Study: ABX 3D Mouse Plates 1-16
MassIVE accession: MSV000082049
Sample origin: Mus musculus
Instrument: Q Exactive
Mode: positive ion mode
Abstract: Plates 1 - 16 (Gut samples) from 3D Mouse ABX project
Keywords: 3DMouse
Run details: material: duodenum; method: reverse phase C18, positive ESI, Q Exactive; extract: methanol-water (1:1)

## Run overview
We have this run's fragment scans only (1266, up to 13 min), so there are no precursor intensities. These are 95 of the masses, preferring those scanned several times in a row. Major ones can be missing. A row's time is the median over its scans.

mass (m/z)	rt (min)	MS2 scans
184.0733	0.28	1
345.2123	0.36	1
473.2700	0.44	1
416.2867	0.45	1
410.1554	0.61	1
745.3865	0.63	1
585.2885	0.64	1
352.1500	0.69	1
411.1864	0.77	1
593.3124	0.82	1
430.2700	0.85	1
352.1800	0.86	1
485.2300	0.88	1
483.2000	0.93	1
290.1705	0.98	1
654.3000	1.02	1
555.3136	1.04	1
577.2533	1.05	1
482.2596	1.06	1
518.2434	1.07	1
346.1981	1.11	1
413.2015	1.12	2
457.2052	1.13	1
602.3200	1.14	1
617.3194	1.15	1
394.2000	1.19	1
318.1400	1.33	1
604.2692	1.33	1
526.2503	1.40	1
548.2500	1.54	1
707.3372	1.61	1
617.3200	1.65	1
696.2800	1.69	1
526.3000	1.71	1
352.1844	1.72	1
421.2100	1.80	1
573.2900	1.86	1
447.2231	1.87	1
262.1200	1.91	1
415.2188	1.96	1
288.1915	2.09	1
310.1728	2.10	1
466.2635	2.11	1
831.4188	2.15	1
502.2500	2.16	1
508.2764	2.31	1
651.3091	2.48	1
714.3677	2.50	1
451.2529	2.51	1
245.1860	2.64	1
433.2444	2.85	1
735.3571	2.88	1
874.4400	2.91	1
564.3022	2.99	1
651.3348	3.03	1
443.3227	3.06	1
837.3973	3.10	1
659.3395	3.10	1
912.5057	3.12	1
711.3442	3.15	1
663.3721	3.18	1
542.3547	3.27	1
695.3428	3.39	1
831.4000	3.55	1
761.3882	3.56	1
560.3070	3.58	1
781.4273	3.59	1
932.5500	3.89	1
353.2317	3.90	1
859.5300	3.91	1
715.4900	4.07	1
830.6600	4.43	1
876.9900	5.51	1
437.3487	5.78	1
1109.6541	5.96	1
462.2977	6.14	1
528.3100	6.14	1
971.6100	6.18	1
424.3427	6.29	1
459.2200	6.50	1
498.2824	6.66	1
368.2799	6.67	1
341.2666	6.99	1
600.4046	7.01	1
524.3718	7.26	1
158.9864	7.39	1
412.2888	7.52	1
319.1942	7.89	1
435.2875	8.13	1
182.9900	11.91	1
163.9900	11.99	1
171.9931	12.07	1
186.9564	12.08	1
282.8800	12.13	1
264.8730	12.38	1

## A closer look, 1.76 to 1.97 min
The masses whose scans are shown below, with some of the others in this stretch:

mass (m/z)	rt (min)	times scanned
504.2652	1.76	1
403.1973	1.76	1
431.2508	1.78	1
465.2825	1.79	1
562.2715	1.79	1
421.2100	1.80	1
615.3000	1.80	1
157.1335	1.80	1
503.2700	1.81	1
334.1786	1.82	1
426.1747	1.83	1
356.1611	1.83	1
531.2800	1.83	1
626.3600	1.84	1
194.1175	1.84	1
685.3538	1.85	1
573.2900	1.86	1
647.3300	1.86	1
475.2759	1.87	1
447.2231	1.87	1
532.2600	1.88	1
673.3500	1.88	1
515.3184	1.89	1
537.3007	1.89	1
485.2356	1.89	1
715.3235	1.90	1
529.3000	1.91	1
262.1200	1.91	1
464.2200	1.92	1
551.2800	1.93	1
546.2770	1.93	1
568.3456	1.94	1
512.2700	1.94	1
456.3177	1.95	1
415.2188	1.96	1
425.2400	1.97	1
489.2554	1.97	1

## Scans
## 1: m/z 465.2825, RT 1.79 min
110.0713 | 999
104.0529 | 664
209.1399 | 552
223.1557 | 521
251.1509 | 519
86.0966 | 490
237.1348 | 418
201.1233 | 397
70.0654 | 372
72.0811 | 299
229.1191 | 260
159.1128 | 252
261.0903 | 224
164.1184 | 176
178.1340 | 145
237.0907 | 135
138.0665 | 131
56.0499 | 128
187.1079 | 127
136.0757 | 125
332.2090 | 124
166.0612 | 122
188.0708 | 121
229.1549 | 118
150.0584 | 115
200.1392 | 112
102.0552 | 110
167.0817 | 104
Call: C22H37N6O5+; most likely C22H36N6O5 as [M+H]+. No structure assigned. A better scan would help confirm this. Estimated probability 0.88.
Assigned peaks:
- 332.2090 C17H26N5O2+
- 251.1509 C12H19N4O2+
- 237.1348 C11H17N4O2+
- 237.0907 C16H13O2+
- 229.1549 C11H21N2O3+
- 223.1557 C11H19N4O+
- 209.1399 C10H17N4O+
- 201.1233 C9H17N2O3+
- 200.1392 C9H18N3O2+
- 188.0708 C11H10NO2+
- 187.1079 C8H15N2O3+
- 178.1340 C10H16N3+
- 167.0817 C8H11N2O2+
- 166.0612 C7H8N3O2+
- 164.1184 C9H14N3+
- 159.1128 C7H15N2O2+
- 138.0665 C6H8N3O+
- 136.0757 C8H10NO+
- 110.0713 C5H8N3+
- 102.0552 C4H8NO2+
- 86.0966 C5H12N+
- 72.0811 C4H10N+
- 70.0654 C4H8N+
- 56.0499 C3H6N+
Candidates for C22H36N6O5 [M+H]+, with the chance of each:
- CCC(C)C(NC(=O)C(NC(=O)C1CCCN1C(=O)C(N)Cc1cnc[nH]1)C(C)C)C(=O)O (in silico): 6%
- CC(C)CC(NC(=O)C(NC(=O)C1CCCN1C(=O)C(N)Cc1cnc[nH]1)C(C)C)C(=O)O (in silico): 5%
- other: 89%

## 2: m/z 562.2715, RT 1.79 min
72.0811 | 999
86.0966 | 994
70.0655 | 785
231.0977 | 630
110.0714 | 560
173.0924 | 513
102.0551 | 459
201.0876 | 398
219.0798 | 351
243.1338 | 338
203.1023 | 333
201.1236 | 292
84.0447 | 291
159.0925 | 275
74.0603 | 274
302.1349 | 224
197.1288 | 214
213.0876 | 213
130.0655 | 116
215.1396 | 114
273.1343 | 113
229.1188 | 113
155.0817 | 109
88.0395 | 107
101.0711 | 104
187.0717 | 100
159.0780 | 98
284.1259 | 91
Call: C23H40N5O11+; most likely C23H39N5O11 as [M+H]+. No structure assigned. Estimated probability 0.94.
Assigned peaks:
- 302.1349 C12H20N3O6+
- 243.1338 C11H19N2O4+
- 231.0977 C9H15N2O5+
- 229.1188 C10H17N2O4+
- 219.0798 C16H11O+
- 215.1396 C10H19N2O3+
- 213.0876 C9H13N2O4+
- 203.1023 C8H15N2O4+
- 201.1236 C9H17N2O3+
- 201.0876 C8H13N2O4+
- 197.1288 C10H17N2O2+
- 187.0717 C7H11N2O4+
- 173.0924 C7H13N2O3+
- 159.0925 C10H11N2+
- 155.0817 C7H11N2O2+
- 130.0655 C9H8N+
- 110.0714 C5H8N3+
- 102.0551 C4H8NO2+
- 101.0711 C4H9N2O+
- 88.0395 C3H6NO2+
- 86.0966 C5H12N+
- 84.0447 C4H6NO+
- 74.0603 C3H8NO+
- 72.0811 C4H10N+
- 70.0655 C4H8N+

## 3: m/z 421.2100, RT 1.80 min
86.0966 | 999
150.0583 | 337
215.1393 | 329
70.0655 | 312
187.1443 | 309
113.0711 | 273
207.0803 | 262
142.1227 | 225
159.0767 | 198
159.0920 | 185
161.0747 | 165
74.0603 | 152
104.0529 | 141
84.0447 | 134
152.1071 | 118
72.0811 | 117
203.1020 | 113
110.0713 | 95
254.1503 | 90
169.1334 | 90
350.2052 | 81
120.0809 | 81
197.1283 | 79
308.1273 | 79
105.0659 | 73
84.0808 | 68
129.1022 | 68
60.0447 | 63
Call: C17H33N4O6S+; most likely C17H32N4O6S as [M+H]+. No structure assigned. Estimated probability 0.70.
Assigned peaks:
- 308.1273 C11H22N3O5S+
- 254.1503 C12H20N3O3+
- 215.1393 C10H19N2O3+
- 203.1020 C8H15N2O4+
- 197.1283 C10H17N2O2+
- 187.1443 C9H19N2O2+
- 169.1334 C9H17N2O+
- 161.0747 C6H13N2OS+
- 159.0920 C10H11N2+
- 159.0767 C6H11N2O3+
- 152.1071 C9H14NO+
- 150.0583 C5H12NO2S+
- 142.1227 C8H16NO+
- 120.0809 C8H10N+
- 113.0711 C5H9N2O+
- 110.0713 C5H8N3+
- 105.0659 C3H9N2O2+
- 104.0529 C4H10NS+
- 86.0966 C5H12N+
- 84.0808 C5H10N+
- 84.0447 C4H6NO+
- 74.0603 C3H8NO+
- 72.0811 C4H10N+
- 70.0655 C4H8N+
- 60.0447 C2H6NO+

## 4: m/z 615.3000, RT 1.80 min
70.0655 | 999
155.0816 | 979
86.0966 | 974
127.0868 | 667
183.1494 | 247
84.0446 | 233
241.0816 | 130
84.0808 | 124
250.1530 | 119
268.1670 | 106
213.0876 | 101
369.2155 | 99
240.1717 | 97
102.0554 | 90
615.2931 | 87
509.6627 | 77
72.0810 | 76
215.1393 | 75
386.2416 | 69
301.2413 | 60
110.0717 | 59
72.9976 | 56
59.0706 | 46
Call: By mass alone: 155.0816 C7H11N2O2+, 127.0868 C6H11N2O+, 102.0554 C4H8NO2+, 86.0966 C5H12N+, 84.0808 C5H10N+, 84.0446 C4H6NO+, 72.0810 C4H10N+, 70.0655 C4H8N+. Possible markers: 86.0966 (leucine or isoleucine immonium), 84.0446 (glutamate or glutamine fragment), 70.0655 (proline immonium).

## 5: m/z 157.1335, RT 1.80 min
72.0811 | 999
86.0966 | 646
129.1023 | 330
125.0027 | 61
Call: Composition C8H17N2O+; not identified further. Estimated probability 0.99.
Assigned peaks:
- 86.0966 C5H12N+ (loss of C3H5NO)
- 72.0811 C4H10N+ (loss of C4H7NO)

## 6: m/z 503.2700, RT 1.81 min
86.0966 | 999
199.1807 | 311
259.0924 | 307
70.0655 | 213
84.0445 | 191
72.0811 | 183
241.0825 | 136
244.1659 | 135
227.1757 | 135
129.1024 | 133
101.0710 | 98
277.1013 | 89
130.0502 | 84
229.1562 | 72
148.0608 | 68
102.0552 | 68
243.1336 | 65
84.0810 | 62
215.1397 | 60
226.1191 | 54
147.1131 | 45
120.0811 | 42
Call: Best ion formula, uncertain: C22H39N4O9+. Estimated probability 0.62.
Assigned peaks:
- 259.0924 C10H15N2O6+
- 244.1659 C11H22N3O3+
- 243.1336 C11H19N2O4+
- 241.0825 C10H13N2O5+
- 227.1757 C12H23N2O2+
- 226.1191 C10H16N3O3+
- 215.1397 C10H19N2O3+
- 199.1807 C11H23N2O+
- 148.0608 C5H10NO4+
- 147.1131 C6H15N2O2+
- 130.0502 C5H8NO3+
- 120.0811 C8H10N+
- 102.0552 C4H8NO2+
- 101.0710 C4H9N2O+
- 86.0966 C5H12N+
- 84.0810 C5H10N+
- 84.0445 C4H6NO+
- 72.0811 C4H10N+
- 70.0655 C4H8N+
Candidates for C22H38N4O9 [M+H]+, with the chance of each:
- CC(C)CC(N)C(=O)NC(CC(C)C)C(=O)NC(CCC(=O)O)C(=O)NC(CCC(=O)O)C(=O)O (in silico): 14%
- other: 86%

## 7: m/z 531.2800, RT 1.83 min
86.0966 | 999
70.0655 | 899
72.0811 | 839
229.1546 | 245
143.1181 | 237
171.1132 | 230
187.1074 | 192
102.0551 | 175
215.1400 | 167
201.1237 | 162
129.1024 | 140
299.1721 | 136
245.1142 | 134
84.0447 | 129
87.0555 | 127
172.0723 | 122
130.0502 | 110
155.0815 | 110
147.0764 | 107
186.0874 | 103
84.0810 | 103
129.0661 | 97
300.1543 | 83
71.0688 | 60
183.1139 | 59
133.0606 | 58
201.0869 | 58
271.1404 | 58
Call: By mass alone: 171.1132 C8H15N2O2+, 155.0815 C7H11N2O2+, 147.0764 C5H11N2O3+, 143.1181 C7H15N2O+, 130.0502 C5H8NO3+, 129.0661 C5H9N2O2+, 102.0551 C4H8NO2+, 87.0555 C3H7N2O+, 86.0966 C5H12N+, 84.0810 C5H10N+, 84.0447 C4H6NO+, 72.0811 C4H10N+, 70.0655 C4H8N+. Possible markers: 86.0966 (leucine or isoleucine immonium), 70.0655 (proline immonium).

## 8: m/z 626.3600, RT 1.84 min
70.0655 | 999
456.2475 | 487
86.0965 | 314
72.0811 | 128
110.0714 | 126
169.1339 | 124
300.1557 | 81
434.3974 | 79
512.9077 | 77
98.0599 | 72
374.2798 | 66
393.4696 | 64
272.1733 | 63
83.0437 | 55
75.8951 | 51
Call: By mass alone: 169.1339 C9H17N2O+, 110.0714 C5H8N3+, 86.0965 C5H12N+, 72.0811 C4H10N+, 70.0655 C4H8N+. Possible markers: 86.0965 (leucine or isoleucine immonium), 70.0655 (proline immonium).

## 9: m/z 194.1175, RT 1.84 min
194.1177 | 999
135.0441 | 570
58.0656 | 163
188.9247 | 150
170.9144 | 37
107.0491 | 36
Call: [M]+ of C11H16NO2; a weak lead is (4-carboxyphenyl)methyl-trimethylazanium, C[N+](C)(C)Cc1ccc(C(=O)O)cc1 or something close to it. Estimated probability 0.52. Class: Benzene and substituted derivatives.
Assigned peaks:
- 194.1177 C11H16NO2+ precursor
- 135.0441 C8H7O2+ (loss of C3H9N)
- 107.0491 C7H7O+ (loss of C4H9NO)
- 58.0656 C3H8N+
Candidates for C11H16NO2 [M]+, with the chance of each:
- (4-carboxyphenyl)methyl-trimethylazanium, C[N+](C)(C)Cc1ccc(C(=O)O)cc1: 43%
- (3-carboxyphenyl)methyl-trimethylazanium, C[N+](C)(C)Cc1cccc(C(=O)O)c1: 3%
- other: 54%

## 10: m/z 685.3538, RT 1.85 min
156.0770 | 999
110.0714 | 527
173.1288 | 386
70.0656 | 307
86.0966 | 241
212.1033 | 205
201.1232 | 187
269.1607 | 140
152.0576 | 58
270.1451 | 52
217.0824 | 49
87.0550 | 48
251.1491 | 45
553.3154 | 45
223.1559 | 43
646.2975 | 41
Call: C29H49N8O11+; most likely C29H48N8O11 as [M+H]+. No structure assigned. Estimated probability 0.75.
Assigned peaks:
- 251.1491 C11H23O6+
- 223.1559 C11H19N4O+
- 212.1033 C9H14N3O3+
- 201.1232 C9H17N2O3+
- 173.1288 C8H17N2O2+
- 156.0770 C6H10N3O2+
- 152.0576 C5H6N5O+
- 110.0714 C5H8N3+
- 87.0550 C3H7N2O+
- 86.0966 C5H12N+
- 70.0656 C4H8N+

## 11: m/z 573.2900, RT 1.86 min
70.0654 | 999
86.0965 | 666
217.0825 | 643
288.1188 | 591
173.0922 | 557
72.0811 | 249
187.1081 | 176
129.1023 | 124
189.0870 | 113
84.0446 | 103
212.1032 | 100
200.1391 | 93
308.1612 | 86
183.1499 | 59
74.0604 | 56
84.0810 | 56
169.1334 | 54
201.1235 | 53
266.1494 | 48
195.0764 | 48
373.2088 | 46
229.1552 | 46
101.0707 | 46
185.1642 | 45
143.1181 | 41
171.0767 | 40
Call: Best ion formula, uncertain: C24H41N6O10+. Estimated probability 0.62.
Assigned peaks:
- 308.1612 C15H22N3O4+
- 288.1188 C11H18N3O6+
- 266.1494 C13H20N3O3+
- 229.1552 C11H21N2O3+
- 212.1032 C9H14N3O3+
- 201.1235 C9H17N2O3+
- 200.1391 C9H18N3O2+
- 195.0764 C9H11N2O3+
- 189.0870 C7H13N2O4+
- 187.1081 C8H15N2O3+
- 185.1642 C10H21N2O+
- 183.1499 C10H19N2O+
- 173.0922 C7H13N2O3+
- 171.0767 C7H11N2O3+
- 169.1334 C9H17N2O+
- 143.1181 C7H15N2O+
- 101.0707 C4H9N2O+
- 86.0965 C5H12N+
- 84.0810 C5H10N+
- 84.0446 C4H6NO+
- 74.0604 C3H8NO+
- 72.0811 C4H10N+
- 70.0654 C4H8N+

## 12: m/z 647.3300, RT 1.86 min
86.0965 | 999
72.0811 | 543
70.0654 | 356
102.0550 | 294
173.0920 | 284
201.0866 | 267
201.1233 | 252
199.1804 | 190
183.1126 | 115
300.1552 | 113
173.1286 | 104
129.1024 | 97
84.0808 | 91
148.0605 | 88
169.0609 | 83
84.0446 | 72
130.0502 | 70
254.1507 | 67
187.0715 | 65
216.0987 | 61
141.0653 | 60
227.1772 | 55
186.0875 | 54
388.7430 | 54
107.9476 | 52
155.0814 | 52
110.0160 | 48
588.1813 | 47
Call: By mass alone: 173.1286 C8H17N2O2+, 173.0920 C7H13N2O3+, 169.0609 C7H9N2O3+, 141.0653 C6H9N2O2+, 130.0502 C5H8NO3+, 102.0550 C4H8NO2+, 86.0965 C5H12N+, 84.0808 C5H10N+, 84.0446 C4H6NO+, 72.0811 C4H10N+, 70.0654 C4H8N+. Possible markers: 86.0965 (leucine or isoleucine immonium), 70.0654 (proline immonium).

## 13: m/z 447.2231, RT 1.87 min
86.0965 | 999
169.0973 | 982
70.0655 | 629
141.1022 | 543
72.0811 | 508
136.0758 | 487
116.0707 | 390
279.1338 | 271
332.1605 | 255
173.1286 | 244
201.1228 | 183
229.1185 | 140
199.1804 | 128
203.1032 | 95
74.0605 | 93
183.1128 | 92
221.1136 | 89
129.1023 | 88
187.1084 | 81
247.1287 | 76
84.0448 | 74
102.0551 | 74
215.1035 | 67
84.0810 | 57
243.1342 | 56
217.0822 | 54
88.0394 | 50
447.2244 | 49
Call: C22H31N4O6+; most likely C22H30N4O6 as [M+H]+. No structure assigned. Estimated probability 0.88.
Assigned peaks:
- 447.2244 C22H31N4O6+ precursor
- 332.1605 C17H22N3O4+
- 279.1338 C14H19N2O4+
- 247.1287 C10H19N2O5+
- 243.1342 C11H19N2O4+
- 229.1185 C10H17N2O4+
- 221.1136 C8H17N2O5+
- 217.0822 C8H13N2O5+
- 215.1035 C9H15N2O4+
- 203.1032 C8H15N2O4+
- 201.1228 C9H17N2O3+
- 199.1804 C11H23N2O+
- 187.1084 C8H15N2O3+
- 183.1128 C9H15N2O2+
- 173.1286 C8H17N2O2+
- 169.0973 C8H13N2O2+
- 141.1022 C7H13N2O+
- 136.0758 C8H10NO+
- 116.0707 C5H10NO2+
- 102.0551 C4H8NO2+
- 88.0394 C3H6NO2+
- 86.0965 C5H12N+
- 84.0810 C5H10N+
- 84.0448 C4H6NO+
- 74.0605 C3H8NO+
- 72.0811 C4H10N+
- 70.0655 C4H8N+
Candidates for C22H30N4O6 [M+H]+, with the chance of each:
- CC(NC(=O)C1CCCN1)C(=O)NC(Cc1ccc(O)cc1)C(=O)N1CCCC1C(=O)O (in silico): 8%
- CC(N)C(=O)N1CCCC1C(=O)NC(Cc1ccc(O)cc1)C(=O)N1CCCC1C(=O)O (in silico): 7%
- other: 85%

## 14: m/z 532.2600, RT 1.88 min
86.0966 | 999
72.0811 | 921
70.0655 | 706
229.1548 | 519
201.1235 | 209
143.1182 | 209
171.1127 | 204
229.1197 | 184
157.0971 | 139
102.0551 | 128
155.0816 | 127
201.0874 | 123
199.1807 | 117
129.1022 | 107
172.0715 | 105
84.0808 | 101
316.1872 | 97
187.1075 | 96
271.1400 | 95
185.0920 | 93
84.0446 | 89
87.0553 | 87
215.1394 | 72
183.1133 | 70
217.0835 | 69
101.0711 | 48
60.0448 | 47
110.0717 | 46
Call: By mass alone: 172.0715 C6H10N3O3+, 155.0816 C7H11N2O2+, 143.1182 C7H15N2O+, 102.0551 C4H8NO2+, 87.0553 C3H7N2O+, 86.0966 C5H12N+, 84.0808 C5H10N+, 84.0446 C4H6NO+, 72.0811 C4H10N+, 70.0655 C4H8N+. Possible markers: 86.0966 (leucine or isoleucine immonium), 70.0655 (proline immonium).

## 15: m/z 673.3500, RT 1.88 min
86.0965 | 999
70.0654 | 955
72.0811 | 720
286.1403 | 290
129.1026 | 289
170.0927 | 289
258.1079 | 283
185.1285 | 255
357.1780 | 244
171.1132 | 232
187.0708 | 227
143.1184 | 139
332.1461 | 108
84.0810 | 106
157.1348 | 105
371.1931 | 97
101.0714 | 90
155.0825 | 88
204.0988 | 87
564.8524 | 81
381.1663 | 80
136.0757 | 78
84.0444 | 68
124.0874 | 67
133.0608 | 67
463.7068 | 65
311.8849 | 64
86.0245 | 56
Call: By mass alone: 171.1132 C8H15N2O2+, 143.1184 C7H15N2O+, 136.0757 C8H10NO+, 101.0714 C4H9N2O+, 86.0965 C5H12N+, 84.0810 C5H10N+, 84.0444 C4H6NO+, 72.0811 C4H10N+, 70.0654 C4H8N+. Possible markers: 86.0965 (leucine or isoleucine immonium), 70.0654 (proline immonium).

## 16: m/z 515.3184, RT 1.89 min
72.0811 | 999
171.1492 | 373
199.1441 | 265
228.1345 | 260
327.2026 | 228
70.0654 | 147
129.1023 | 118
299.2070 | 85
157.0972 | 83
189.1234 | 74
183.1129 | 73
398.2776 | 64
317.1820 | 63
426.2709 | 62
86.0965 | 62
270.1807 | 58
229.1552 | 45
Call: C23H43N6O7+; most likely C23H42N6O7 as [M+H]+. No structure assigned. Estimated probability 0.82.
Assigned peaks:
- 426.2709 C20H36N5O5+ (loss of C3H7NO2)
- 398.2776 C19H36N5O4+
- 327.2026 C15H27N4O4+
- 317.1820 C13H25N4O5+
- 299.2070 C14H27N4O3+
- 270.1807 C13H24N3O3+
- 229.1552 C11H21N2O3+
- 228.1345 C10H18N3O3+
- 199.1441 C10H19N2O2+
- 189.1234 C8H17N2O3+
- 183.1129 C9H15N2O2+
- 171.1492 C9H19N2O+
- 157.0972 C7H13N2O2+
- 86.0965 C5H12N+
- 72.0811 C4H10N+
- 70.0654 C4H8N+
Candidates for C23H42N6O7 [M+H]+, with the chance of each:
- CC(NC(=O)C(NC(=O)C(C)NC(=O)CNC(=O)C(NC(=O)C(N)C(C)C)C(C)C)C(C)C)C(=O)O (in silico): 13%
- other: 87%

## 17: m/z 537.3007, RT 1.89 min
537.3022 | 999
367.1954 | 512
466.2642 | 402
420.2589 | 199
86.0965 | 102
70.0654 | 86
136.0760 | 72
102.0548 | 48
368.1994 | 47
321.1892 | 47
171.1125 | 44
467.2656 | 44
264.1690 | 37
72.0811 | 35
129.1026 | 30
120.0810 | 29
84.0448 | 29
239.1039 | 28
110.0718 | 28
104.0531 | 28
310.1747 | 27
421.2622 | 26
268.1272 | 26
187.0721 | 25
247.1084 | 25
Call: Appears at about the same time as scan 16, and the two masses fit one molecule, C23H42N6O7, as [M+H]+ there and [M+Na]+ here. That would make the ion C23H42N6NaO7+.
Assigned peaks:
- 537.3022 C23H42N6NaO7+ precursor
- 420.2589 C19H35N5NaO4+
- 310.1747 C13H25N3NaO4+
- 268.1272 C10H19N3NaO4+
- 264.1690 C12H23N3NaO2+
- 247.1084 C13H15N2O3+
- 171.1125 C8H15N2O2+
- 136.0760 C8H10NO+
- 120.0810 C8H10N+
- 110.0718 C5H8N3+
- 102.0548 C4H8NO2+
- 86.0965 C5H12N+
- 84.0448 C4H6NO+
- 72.0811 C4H10N+
- 70.0654 C4H8N+

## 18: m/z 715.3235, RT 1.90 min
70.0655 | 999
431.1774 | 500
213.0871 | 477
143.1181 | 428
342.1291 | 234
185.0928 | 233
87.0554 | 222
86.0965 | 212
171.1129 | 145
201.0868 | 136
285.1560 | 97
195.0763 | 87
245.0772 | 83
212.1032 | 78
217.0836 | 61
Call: Formula candidates: C28H51N4O17+ 0.23. By mass alone: 171.1129 C8H15N2O2+, 143.1181 C7H15N2O+, 87.0554 C3H7N2O+, 86.0965 C5H12N+, 70.0655 C4H8N+. Possible markers: 86.0965 (leucine or isoleucine immonium), 70.0655 (proline immonium).

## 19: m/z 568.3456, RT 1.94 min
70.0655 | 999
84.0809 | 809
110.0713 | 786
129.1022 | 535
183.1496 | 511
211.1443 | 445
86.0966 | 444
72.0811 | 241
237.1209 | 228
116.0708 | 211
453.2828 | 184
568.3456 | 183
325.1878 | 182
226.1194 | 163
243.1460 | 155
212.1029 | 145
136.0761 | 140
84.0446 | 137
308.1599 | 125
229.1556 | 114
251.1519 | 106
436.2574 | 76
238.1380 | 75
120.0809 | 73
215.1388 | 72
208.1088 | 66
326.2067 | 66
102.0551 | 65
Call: C26H46N7O7+; most likely C26H45N7O7 as [M+H]+. No structure assigned. A better scan would help confirm this. Estimated probability 0.89.
Assigned peaks:
- 568.3456 C26H46N7O7+ precursor
- 453.2828 C21H37N6O5+
- 326.2067 C16H28N3O4+
- 325.1878 C15H25N4O4+
- 308.1599 C15H22N3O4+
- 251.1519 C14H21NO3+•
- 243.1460 C10H19N4O3+
- 229.1556 C11H21N2O3+
- 226.1194 C10H16N3O3+
- 215.1388 C10H19N2O3+
- 212.1029 C9H14N3O3+
- 211.1443 C11H19N2O2+
- 208.1088 C10H14N3O2+
- 183.1496 C10H19N2O+
- 136.0761 C8H10NO+
- 120.0809 C8H10N+
- 116.0708 C5H10NO2+
- 110.0713 C5H8N3+
- 102.0551 C4H8NO2+
- 86.0966 C5H12N+
- 84.0809 C5H10N+
- 84.0446 C4H6NO+
- 72.0811 C4H10N+
- 70.0655 C4H8N+
Candidates for C26H45N7O7 [M+H]+, with the chance of each:
- CC(C)CC(NC(=O)C1CCCN1)C(=O)NC(CC(N)=O)C(=O)N1CCCC1C(=O)NC(CCCCN)C(=O)O: 14%
- CCC(C)C(NC(=O)C1CCCN1)C(=O)NC(CC(N)=O)C(=O)N1CCCC1C(=O)NC(CCCCN)C(=O)O (in silico): 6%
- other: 80%

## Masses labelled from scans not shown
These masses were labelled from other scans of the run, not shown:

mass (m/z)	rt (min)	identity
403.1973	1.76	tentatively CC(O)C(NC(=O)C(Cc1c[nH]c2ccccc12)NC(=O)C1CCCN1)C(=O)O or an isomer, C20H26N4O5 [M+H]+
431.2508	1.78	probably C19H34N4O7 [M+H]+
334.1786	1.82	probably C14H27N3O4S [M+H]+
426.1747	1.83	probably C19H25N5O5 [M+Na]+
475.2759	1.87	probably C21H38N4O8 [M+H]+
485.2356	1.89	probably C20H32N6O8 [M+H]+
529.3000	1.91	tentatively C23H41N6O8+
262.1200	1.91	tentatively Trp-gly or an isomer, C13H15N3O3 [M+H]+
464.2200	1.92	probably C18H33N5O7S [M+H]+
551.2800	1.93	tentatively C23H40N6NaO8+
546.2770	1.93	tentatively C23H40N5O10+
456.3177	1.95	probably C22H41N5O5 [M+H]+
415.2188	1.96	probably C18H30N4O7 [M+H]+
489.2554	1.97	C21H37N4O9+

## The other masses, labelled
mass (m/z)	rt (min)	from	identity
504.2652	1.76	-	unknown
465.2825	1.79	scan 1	probably C22H36N6O5 [M+H]+
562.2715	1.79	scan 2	probably C23H39N5O11 [M+H]+
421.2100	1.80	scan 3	probably C17H32N4O6S [M+H]+
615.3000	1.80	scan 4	unknown
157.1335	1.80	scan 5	C8H17N2O+
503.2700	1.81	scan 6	tentatively C22H39N4O9+
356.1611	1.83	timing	probably [M+Na]+ of the molecule that gives 334.1786 (C14H27N3O4S)
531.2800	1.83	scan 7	unknown
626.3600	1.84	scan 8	unknown
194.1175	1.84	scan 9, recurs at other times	tentatively (4-carboxyphenyl)methyl-trimethylazanium or an isomer, C11H16NO2 [M]+, usually a lab contaminant (perhaps background, or a peak's tail)
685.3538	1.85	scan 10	probably C29H48N8O11 [M+H]+
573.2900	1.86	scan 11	tentatively C24H41N6O10+
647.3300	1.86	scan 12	unknown
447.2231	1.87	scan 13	probably C22H30N4O6 [M+H]+
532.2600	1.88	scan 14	unknown
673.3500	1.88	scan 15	unknown
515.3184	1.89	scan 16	probably C23H42N6O7 [M+H]+
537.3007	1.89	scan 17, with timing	probably [M+Na]+ of the molecule that gives 515.3184 (C23H42N6O7)
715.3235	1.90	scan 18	unknown
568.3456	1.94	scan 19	probably C26H45N7O7 [M+H]+
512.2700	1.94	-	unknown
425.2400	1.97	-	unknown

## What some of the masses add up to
- At 1.82 min, 2 masses probably come from one molecule, C14H27N3O4S: 334.1786 [M+H]+ and 356.1611 [M+Na]+.
- At 1.89 min, 2 masses probably come from one molecule, C23H42N6O7: 515.3184 [M+H]+ and 537.3007 [M+Na]+.